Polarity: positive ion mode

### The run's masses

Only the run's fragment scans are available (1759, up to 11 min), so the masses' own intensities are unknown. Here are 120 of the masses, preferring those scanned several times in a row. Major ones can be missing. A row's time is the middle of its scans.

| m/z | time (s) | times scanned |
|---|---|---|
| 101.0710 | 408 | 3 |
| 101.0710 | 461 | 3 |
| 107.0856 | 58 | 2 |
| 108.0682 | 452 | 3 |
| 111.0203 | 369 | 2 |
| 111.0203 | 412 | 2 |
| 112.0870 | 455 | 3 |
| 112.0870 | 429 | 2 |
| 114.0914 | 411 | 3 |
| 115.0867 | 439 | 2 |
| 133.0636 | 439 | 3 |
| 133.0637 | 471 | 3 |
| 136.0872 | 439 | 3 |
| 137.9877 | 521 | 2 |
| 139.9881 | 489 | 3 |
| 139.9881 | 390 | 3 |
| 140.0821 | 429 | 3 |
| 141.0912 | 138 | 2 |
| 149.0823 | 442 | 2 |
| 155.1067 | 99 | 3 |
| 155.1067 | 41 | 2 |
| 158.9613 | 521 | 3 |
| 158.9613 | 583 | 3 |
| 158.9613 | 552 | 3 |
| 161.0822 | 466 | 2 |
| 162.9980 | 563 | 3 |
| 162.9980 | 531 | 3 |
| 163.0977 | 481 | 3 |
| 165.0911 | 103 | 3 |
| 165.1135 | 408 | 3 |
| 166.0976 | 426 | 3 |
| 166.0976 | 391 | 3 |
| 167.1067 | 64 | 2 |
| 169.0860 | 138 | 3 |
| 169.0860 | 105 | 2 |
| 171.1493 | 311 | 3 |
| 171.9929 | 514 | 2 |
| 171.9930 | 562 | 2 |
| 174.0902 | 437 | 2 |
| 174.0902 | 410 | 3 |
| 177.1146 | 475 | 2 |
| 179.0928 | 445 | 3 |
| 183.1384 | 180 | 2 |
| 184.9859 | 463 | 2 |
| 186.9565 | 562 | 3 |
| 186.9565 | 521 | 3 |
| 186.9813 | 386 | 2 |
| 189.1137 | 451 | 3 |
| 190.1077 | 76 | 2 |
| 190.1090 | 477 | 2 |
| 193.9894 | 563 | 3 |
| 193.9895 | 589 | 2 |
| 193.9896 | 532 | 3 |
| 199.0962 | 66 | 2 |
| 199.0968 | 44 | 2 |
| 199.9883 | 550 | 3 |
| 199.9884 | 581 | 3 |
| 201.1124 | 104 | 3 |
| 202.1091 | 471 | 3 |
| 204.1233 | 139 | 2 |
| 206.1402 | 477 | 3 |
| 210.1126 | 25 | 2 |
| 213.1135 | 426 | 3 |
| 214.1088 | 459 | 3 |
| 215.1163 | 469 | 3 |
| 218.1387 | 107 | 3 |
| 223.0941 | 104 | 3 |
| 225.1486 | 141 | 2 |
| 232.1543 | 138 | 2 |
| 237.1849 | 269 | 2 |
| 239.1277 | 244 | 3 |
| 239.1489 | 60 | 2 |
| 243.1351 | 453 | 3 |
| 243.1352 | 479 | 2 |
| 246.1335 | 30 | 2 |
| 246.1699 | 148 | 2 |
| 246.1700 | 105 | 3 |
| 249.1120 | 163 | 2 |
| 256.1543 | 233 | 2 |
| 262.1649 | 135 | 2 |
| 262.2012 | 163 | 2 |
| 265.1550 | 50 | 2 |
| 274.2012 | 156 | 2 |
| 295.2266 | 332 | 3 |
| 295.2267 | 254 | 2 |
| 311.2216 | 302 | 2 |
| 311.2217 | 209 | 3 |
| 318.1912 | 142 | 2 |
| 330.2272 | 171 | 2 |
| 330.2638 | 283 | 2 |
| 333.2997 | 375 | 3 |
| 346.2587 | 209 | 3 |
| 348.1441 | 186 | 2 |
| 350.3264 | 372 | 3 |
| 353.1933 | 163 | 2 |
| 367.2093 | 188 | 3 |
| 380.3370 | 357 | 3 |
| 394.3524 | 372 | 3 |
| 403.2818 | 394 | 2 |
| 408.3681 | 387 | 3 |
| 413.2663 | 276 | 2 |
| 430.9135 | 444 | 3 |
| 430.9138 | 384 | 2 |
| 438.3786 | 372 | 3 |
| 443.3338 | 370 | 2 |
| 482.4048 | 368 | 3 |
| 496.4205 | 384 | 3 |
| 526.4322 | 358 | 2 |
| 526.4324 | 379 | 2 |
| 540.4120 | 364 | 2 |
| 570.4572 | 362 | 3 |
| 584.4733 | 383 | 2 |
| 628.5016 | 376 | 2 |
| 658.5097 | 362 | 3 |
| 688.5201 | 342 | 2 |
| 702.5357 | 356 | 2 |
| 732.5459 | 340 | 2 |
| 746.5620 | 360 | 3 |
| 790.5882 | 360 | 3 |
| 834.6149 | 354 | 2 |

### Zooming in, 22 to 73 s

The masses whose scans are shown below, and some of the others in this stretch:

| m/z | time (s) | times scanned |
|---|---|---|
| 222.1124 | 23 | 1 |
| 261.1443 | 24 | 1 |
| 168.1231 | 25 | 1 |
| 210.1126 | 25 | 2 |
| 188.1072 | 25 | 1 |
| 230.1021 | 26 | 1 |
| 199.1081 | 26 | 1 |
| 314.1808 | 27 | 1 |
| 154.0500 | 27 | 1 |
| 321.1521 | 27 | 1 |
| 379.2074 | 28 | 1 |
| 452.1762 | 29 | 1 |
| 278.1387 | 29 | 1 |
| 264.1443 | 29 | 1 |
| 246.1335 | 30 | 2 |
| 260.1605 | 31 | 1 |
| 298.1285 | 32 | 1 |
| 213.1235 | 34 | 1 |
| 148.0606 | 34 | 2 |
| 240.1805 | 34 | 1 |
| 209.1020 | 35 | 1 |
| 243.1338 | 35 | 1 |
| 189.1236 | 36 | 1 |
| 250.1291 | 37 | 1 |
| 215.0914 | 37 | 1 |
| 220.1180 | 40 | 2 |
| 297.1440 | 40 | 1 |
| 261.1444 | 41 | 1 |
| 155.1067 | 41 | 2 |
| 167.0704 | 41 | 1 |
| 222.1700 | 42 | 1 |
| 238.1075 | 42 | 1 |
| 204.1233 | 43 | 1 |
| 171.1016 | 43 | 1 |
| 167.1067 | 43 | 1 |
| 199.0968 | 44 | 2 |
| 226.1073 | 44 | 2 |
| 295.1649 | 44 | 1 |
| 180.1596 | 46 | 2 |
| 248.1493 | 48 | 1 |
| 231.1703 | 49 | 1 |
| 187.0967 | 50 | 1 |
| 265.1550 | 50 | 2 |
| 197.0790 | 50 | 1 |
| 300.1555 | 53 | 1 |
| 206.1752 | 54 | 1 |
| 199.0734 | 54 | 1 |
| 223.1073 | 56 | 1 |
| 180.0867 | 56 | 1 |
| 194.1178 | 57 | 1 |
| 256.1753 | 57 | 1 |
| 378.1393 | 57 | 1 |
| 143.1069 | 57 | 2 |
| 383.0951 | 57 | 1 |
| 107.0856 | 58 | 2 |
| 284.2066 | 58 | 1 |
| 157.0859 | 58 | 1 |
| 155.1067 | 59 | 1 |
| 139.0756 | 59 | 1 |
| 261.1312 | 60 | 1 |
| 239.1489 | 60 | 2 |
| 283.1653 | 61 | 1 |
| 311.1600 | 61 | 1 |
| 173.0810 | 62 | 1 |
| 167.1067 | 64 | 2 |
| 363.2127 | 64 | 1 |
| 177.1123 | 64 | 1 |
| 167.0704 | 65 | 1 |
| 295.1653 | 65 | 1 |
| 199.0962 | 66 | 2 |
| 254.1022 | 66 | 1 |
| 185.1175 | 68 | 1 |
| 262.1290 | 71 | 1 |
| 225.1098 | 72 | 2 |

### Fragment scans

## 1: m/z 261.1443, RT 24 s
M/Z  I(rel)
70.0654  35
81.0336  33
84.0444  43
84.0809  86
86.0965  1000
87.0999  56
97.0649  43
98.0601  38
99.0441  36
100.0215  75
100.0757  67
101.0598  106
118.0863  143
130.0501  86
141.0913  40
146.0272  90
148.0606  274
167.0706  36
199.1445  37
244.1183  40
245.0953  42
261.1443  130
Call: Ion C11H21N2O5+, likely [M+H]+ of C11H20N2O5; structure open. Class: Carboxylic acids and derivatives.
Chance of each structure for C11H20N2O5 [M+H]+: 16% Isoleucylglutamate, CCC(C)C(N)C(=O)NC(CCC(=O)O)C(=O)O; 8% Leu-Glu, CC(C)CC(N)C(=O)NC(CCC(=O)O)C(=O)O; 76% none of these

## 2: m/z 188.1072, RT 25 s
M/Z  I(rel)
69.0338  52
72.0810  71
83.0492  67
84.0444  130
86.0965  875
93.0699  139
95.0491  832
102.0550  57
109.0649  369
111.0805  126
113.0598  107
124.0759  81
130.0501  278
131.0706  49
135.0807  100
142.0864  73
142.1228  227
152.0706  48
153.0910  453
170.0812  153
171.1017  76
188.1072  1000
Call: Best ion formula, uncertain: C12H14NO+. The call may need more than this one scan.

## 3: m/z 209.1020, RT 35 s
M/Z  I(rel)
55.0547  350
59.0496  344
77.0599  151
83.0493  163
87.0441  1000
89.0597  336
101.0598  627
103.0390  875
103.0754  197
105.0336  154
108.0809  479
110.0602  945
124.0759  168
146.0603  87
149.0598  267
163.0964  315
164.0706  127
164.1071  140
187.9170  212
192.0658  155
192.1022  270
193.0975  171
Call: The ion is C8H17O6+.

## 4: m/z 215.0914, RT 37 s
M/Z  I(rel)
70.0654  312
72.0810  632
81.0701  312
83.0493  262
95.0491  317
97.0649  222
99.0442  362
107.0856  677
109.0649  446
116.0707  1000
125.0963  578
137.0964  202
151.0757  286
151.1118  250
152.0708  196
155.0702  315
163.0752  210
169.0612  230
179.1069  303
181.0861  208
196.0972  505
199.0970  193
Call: Mass differences fit C2H4O2 to 155.0702, CH2O2 + H2O to 151.0757, C5H8O4 to 83.0493. By mass alone: 125.0963 C8H13O+, 109.0649 C7H9O+, 107.0856 C8H11+, 99.0442 C5H7O2+, 72.0810 C4H10N+. No formula scored well. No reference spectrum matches.

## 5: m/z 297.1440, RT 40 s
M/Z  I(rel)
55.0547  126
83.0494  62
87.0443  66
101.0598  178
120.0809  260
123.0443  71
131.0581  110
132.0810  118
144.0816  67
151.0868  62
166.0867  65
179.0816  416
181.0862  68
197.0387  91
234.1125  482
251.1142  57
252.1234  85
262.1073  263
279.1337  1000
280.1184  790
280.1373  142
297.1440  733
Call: Best ion formula, uncertain: C14H21N2O5+. Another ion of the same compound would help confirm this.

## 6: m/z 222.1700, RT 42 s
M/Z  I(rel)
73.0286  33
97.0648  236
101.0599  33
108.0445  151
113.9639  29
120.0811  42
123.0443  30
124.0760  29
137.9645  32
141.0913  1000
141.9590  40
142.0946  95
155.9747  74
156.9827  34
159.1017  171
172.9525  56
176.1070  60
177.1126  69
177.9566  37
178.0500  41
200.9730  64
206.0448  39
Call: Ion C10H24NO4+, likely [M+NH4]+ of C10H20O4; structure open.

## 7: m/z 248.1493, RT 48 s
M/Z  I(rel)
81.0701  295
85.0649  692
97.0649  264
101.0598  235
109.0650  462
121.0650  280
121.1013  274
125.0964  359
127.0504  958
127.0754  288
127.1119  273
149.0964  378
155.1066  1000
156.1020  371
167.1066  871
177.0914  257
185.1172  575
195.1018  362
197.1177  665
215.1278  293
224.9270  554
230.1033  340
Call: The ion is C11H22NO5+.

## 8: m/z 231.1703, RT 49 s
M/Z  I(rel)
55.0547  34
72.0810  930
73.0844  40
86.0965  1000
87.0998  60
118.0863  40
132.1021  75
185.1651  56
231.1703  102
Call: ValylIsoleucine, C11H22N2O3, [M+H]+, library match (level 2). SMILES C(=O)(NC(C(=O)O)C(C)CC)C(N)C(C)C The isomer Leucylvaline (CC(C)CC(N)C(=O)NC(C(=O)O)C(C)C) fits about as well. Compound class: Organic acids and derivatives > Carboxylic acids and derivatives.

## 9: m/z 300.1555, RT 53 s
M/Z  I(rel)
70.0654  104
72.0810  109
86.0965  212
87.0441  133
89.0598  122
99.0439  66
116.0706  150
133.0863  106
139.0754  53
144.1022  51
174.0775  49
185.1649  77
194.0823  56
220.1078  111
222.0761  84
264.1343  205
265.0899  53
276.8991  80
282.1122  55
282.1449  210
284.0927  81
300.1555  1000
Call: Mass differences fit H2O to 282.1449, 2 H2O to 264.1343. Ion C13H22N3O5+, likely [M+H]+ of C13H21N3O5; structure open. A better scan would help confirm this.

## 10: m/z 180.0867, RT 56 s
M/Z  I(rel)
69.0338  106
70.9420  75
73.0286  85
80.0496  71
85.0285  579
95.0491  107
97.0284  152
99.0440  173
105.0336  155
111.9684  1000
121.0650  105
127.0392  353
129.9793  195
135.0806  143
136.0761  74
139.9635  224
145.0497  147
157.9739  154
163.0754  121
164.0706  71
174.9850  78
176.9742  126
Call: Mass differences fit H2O + NH3 to 145.0497. Ion C6H14NO5+, likely [M+NH4]+ of C6H10O5; structure open. Much of the strong signal is not assigned to this ion.

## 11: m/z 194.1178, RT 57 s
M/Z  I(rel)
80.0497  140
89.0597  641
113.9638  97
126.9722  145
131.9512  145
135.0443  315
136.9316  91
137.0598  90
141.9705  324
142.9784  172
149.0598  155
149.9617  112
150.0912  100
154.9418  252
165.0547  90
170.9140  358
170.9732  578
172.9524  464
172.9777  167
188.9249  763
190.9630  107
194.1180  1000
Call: Mass differences fit C2H7N to 149.0598, C3H9N to 135.0443. The ion is C11H16NO2+. A better scan would help confirm this. Much of the strong signal is not assigned to this ion.

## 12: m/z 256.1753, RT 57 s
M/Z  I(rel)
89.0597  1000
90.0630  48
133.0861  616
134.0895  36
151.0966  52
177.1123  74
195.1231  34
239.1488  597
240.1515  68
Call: C10H22O6, seen as [M+NH4]+; assigned to pentaethylene glycol, OCCOCCOCCOCCOCCO. Class: Organooxygen compounds.
Chance of each structure for C10H22O6 [M+NH4]+: 91% pentaethylene glycol, OCCOCCOCCOCCOCCO; 9% none of these

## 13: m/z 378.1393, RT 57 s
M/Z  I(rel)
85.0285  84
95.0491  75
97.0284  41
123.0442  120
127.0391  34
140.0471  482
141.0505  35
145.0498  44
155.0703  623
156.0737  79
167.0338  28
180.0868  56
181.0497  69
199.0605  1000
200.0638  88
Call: [M+NH4]+ of C15H20O10: Glucosyringic acid, COc1cc(C(=O)O)cc(OC)c1OC1OC(CO)C(O)C(O)C1O, or an isomer much like it. Class: Tannins.
Chance of each structure for C15H20O10 [M+NH4]+: 40% Glucosyringic acid, COc1cc(C(=O)O)cc(OC)c1OC1OC(CO)C(O)C(O)C1O; 12% Benzoic acid + 1O, 2MeO, O-Hex, COc1cc(C(=O)OC2OC(CO)C(O)C(O)C2O)cc(OC)c1O; 48% none of these

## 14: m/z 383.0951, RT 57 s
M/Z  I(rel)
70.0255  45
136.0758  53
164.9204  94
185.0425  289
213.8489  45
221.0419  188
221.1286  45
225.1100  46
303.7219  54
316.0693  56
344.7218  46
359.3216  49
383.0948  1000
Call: Comes out with scan 13, and the two masses fit one molecule, C15H20O10, as [M+NH4]+ there and [M+Na]+ here. The ion is then C15H20NaO10+.

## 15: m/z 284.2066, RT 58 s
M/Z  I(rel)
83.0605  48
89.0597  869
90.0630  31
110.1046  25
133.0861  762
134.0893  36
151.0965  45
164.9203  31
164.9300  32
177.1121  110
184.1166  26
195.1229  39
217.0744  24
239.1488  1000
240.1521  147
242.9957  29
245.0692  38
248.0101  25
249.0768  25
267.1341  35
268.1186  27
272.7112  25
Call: Mass differences fit C2H7N to 239.1488. Tentatively 3,6,9,12,15-Pentaoxaheptadecan-1-ol, CCOCCOCCOCCOCCOCCO (C12H26O6, [M+NH4]+). Class: Organooxygen compounds.
Chance of each structure for C12H26O6 [M+NH4]+: 54% 3,6,9,12,15-Pentaoxaheptadecan-1-ol, CCOCCOCCOCCOCCOCCO; 46% none of these

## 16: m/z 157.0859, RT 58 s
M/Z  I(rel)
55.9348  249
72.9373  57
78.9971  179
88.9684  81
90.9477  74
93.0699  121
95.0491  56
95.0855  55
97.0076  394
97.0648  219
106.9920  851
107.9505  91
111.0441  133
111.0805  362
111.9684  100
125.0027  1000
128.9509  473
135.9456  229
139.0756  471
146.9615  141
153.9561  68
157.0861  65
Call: Mass differences fit H2O to 139.0756, CH2O2 to 111.0805, C2H6O to 111.0441, C2H4O2 to 97.0648. Ion C8H13O3+, likely [M+H]+ of C8H12O3; structure open. Much of the strong signal is not assigned to this ion.

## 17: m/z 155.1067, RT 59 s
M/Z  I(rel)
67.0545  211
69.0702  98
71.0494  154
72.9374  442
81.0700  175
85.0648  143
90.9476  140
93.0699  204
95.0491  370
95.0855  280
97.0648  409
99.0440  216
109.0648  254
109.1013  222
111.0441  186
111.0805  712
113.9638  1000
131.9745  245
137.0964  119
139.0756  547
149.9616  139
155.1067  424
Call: Mass differences fit CH2O2 to 109.1013, C2H6O to 109.0648, C4H8 to 99.0440, C2H4O2 to 95.0855. Ion C9H15O2+, likely [M+H]+ of C9H14O2; structure open.

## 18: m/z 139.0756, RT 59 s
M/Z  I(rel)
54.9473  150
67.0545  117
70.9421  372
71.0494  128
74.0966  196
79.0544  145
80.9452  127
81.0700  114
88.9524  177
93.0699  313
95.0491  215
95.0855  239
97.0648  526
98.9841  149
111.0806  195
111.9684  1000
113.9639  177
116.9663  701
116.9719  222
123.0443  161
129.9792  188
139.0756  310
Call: Appears at about the same time as scan 16, and together they fit one molecule, C8H12O3, as [M+H]+ there and [M+H-H2O]+ here. So this ion is probably C8H11O2+.

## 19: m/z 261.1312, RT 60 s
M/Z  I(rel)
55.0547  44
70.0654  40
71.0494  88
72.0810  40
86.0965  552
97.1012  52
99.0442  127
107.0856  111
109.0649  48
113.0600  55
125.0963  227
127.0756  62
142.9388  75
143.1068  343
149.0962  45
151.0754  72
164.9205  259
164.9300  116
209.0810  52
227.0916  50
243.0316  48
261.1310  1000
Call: Elutes with scan 12, and the two masses fit one molecule, C10H22O6, as [M+NH4]+ there and [M+Na]+ here. Without that clue: By mass alone: 125.0963 C8H13O+, 107.0856 C8H11+, 97.1012 C7H13+, 86.0965 C5H12N+, 71.0494 C4H7O+. Possible markers: 86.0965 (leucine or isoleucine immonium). No formula scored well. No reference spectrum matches.

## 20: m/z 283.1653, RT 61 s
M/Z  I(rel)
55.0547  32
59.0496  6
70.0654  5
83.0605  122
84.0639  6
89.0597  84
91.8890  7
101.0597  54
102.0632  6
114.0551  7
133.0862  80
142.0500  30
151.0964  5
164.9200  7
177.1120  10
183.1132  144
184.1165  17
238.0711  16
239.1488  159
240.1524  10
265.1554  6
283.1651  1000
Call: Best ion formula, uncertain: C14H23N2O4+. Another ion of the same compound would help confirm this.

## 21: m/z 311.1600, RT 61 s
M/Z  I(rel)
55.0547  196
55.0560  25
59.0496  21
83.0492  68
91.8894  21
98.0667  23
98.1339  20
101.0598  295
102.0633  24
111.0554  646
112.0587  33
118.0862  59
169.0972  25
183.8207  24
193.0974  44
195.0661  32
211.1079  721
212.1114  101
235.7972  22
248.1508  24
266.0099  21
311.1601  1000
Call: Best ion formula, uncertain: C15H23N2O5+. A better scan would help confirm this.

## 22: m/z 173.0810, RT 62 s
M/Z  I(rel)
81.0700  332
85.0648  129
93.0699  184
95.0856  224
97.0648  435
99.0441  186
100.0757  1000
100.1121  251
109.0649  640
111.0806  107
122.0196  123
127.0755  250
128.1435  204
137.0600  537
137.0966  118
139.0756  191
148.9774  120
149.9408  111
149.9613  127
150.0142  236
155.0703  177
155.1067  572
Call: Mass differences fit H2O to 155.0703, 2 H2O to 137.0600, CH2O2 to 127.0755, CH2O2 + H2O to 109.0649. Ion C8H13O4+, likely [M+H]+ of C8H12O4; structure open.

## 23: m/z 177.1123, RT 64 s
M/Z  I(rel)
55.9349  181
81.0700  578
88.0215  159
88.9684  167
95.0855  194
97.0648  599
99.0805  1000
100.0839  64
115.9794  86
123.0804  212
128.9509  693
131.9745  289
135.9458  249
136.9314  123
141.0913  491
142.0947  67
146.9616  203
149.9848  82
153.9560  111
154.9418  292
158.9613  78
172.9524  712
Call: Mass differences fit 2 H2O to 141.0913, 3 H2O to 123.0804. Ion C8H17O4+, likely [M+H]+ of C8H16O4; structure open. Much of the strong signal is not assigned to this ion.

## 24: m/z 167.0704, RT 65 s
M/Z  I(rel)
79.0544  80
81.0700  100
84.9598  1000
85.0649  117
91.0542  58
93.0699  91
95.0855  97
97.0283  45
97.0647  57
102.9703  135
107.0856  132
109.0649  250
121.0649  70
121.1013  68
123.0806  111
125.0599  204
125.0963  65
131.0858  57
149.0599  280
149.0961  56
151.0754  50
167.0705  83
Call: Mass differences fit H2O to 149.0599, C2H2O to 125.0599, CO2 to 123.0806. Ion C9H11O3+, likely [M+H]+ of C9H10O3; structure open. Much of the strong signal is not assigned to this ion.

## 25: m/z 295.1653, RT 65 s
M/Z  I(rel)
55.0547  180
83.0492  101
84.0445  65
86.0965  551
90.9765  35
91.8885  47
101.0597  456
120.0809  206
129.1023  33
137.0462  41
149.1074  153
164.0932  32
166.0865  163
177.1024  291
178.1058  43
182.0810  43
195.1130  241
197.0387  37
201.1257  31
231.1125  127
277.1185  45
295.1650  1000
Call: Mass differences fit C6H10O4 to 149.1074. Ion C15H23N2O4+, likely [M+H]+ of C15H22N2O4; structure open. A better scan would help confirm this.
Chance of each structure for C15H22N2O4 [M+H]+: 15% H-Leu-Tyr-OH, CC(C)CC(N)C(=O)NC(Cc1ccc(O)cc1)C(=O)O; 9% Ile-Tyr, CCC(C)C(N)C(=O)NC(Cc1ccc(O)cc1)C(=O)O; 76% none of these

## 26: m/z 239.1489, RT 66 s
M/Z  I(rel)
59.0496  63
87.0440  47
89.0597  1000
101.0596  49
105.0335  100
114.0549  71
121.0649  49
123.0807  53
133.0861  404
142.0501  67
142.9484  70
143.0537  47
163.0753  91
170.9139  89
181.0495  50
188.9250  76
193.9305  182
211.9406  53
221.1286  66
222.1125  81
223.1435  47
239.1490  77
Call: Elutes with scan 12, and together they fit one molecule, C10H22O6, as [M+NH4]+ there and [M+H]+ here. Tentatively pentaethylene glycol, OCCOCCOCCOCCOCCO or a related isomer (C10H22O6, [M+H]+). Class: Organooxygen compounds.
Chance of each structure for C10H22O6 [M+H]+: 43% pentaethylene glycol, OCCOCCOCCOCCOCCO; 57% none of these

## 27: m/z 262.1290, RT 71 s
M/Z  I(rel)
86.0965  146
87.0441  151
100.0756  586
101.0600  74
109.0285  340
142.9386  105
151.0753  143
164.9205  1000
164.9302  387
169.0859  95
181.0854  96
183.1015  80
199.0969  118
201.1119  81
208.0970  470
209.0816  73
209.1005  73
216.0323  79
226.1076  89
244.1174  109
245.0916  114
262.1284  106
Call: Mass differences fit 3 H2O to 208.0970, C6H10O5 to 100.0756, C6H8O6 to 86.0965. Best ion formula, uncertain: C11H20NO6+. A better scan would help confirm this.

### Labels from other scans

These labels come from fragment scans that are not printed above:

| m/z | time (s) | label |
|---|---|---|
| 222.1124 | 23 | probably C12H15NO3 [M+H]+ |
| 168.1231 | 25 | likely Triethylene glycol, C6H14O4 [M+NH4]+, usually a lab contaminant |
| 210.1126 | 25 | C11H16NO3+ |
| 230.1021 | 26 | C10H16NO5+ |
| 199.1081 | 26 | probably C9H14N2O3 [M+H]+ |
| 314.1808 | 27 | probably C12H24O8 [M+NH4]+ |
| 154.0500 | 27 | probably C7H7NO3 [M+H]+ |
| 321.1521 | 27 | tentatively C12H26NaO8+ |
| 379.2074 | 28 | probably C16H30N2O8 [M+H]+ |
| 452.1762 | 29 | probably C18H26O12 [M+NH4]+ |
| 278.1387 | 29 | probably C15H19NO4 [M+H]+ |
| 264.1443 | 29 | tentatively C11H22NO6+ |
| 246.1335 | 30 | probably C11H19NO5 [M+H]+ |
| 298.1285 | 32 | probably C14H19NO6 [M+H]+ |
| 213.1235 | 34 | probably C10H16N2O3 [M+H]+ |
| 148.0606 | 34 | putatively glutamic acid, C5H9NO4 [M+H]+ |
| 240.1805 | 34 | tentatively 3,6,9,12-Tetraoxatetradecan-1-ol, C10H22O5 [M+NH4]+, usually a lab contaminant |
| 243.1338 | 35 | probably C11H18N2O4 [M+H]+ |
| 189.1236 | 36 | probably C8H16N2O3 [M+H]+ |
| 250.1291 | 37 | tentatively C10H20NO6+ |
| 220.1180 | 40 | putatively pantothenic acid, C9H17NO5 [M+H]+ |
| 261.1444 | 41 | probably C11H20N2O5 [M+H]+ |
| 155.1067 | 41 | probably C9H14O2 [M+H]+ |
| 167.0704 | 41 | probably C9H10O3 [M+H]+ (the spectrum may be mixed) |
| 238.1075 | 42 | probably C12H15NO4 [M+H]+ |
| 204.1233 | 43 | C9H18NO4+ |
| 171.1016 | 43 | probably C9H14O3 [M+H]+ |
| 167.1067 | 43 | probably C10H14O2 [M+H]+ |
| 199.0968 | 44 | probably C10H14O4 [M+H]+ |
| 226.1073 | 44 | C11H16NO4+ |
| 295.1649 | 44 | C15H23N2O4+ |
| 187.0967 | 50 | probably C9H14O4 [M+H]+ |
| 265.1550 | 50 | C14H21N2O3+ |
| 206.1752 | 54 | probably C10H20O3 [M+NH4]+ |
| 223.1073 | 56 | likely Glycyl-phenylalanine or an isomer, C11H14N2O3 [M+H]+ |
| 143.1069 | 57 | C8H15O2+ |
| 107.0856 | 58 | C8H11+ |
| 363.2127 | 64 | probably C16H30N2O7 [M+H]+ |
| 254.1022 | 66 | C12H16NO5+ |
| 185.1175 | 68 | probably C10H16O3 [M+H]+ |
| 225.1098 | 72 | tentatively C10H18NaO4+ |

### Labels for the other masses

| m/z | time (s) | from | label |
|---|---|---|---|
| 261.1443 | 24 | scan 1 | probably C11H20N2O5 [M+H]+ |
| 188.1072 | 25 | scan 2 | tentatively C12H14NO+ |
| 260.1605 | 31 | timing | probably [M+NH4]+ of the molecule that gives 243.1338 (C11H18N2O4) |
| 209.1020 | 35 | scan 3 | C8H17O6+ |
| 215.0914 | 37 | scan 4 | no label |
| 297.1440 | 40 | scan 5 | tentatively C14H21N2O5+ |
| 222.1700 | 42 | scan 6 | probably C10H20O4 [M+NH4]+ |
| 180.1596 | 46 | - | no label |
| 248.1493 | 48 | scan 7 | C11H22NO5+ |
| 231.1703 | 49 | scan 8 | putatively ValylIsoleucine or an isomer, C11H22N2O3 [M+H]+ |
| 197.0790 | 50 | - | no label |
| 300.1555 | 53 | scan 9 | probably C13H21N3O5 [M+H]+ |
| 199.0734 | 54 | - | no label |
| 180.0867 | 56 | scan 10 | probably C6H10O5 [M+NH4]+ (the spectrum may be mixed) |
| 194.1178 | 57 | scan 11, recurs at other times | probably C11H16NO2+ (the spectrum may be mixed) (perhaps background, or a peak's tail) |
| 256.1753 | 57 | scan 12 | pentaethylene glycol, C10H22O6 [M+NH4]+, usually a lab contaminant |
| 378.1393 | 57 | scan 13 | Glucosyringic acid or an isomer, C15H20O10 [M+NH4]+ |
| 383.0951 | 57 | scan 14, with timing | probably [M+Na]+ of the molecule that gives 378.1393 (Glucosyringic acid or an isomer) |
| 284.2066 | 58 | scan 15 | tentatively 3,6,9,12,15-Pentaoxaheptadecan-1-ol, C12H26O6 [M+NH4]+, usually a lab contaminant |
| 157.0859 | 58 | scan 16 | probably C8H12O3 [M+H]+ (the spectrum may be mixed) |
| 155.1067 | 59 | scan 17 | probably C9H14O2 [M+H]+ |
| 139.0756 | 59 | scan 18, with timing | probably [M+H-H2O]+ of the molecule that gives 157.0859 (C8H12O3) |
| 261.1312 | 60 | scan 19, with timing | probably [M+Na]+ of the molecule that gives 256.1753 (pentaethylene glycol), usually a lab contaminant |
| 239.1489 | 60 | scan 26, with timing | probably [M+H]+ of the molecule that gives 256.1753 (pentaethylene glycol), usually a lab contaminant |
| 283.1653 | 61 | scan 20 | tentatively C14H23N2O4+ |
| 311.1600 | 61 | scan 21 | tentatively C15H23N2O5+ |
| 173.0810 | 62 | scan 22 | probably C8H12O4 [M+H]+ |
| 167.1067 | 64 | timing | probably [M+H-H2O]+ of the molecule that gives 185.1175 (C10H16O3) |
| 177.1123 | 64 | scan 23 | probably C8H16O4 [M+H]+ (the spectrum may be mixed) |
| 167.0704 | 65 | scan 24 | probably C9H10O3 [M+H]+ (the spectrum may be mixed) |
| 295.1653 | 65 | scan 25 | probably C15H22N2O4 [M+H]+ |
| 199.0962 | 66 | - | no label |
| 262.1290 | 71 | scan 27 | tentatively C11H20NO6+ |

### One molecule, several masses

- At 35 s, 2 masses probably come from one molecule, C11H18N2O4: 243.1338 [M+H]+ and 260.1605 [M+NH4]+.
- At 57 s, 3 masses probably come from one molecule, pentaethylene glycol (C10H22O6), usually a lab contaminant: 256.1753 [M+NH4]+, 239.1489 [M+H]+ and 261.1312 [M+Na]+.
- At 57 s, 2 masses probably come from one molecule, Glucosyringic acid or an isomer (C15H20O10): 378.1393 [M+NH4]+ and 383.0951 [M+Na]+.
- At 58 s, 2 masses probably come from one molecule, C8H12O3: 157.0859 [M+H]+ and 139.0756 [M+H-H2O]+.
- At 68 s, 2 masses probably come from one molecule, C10H16O3: 185.1175 [M+H]+ and 167.1067 [M+H-H2O]+.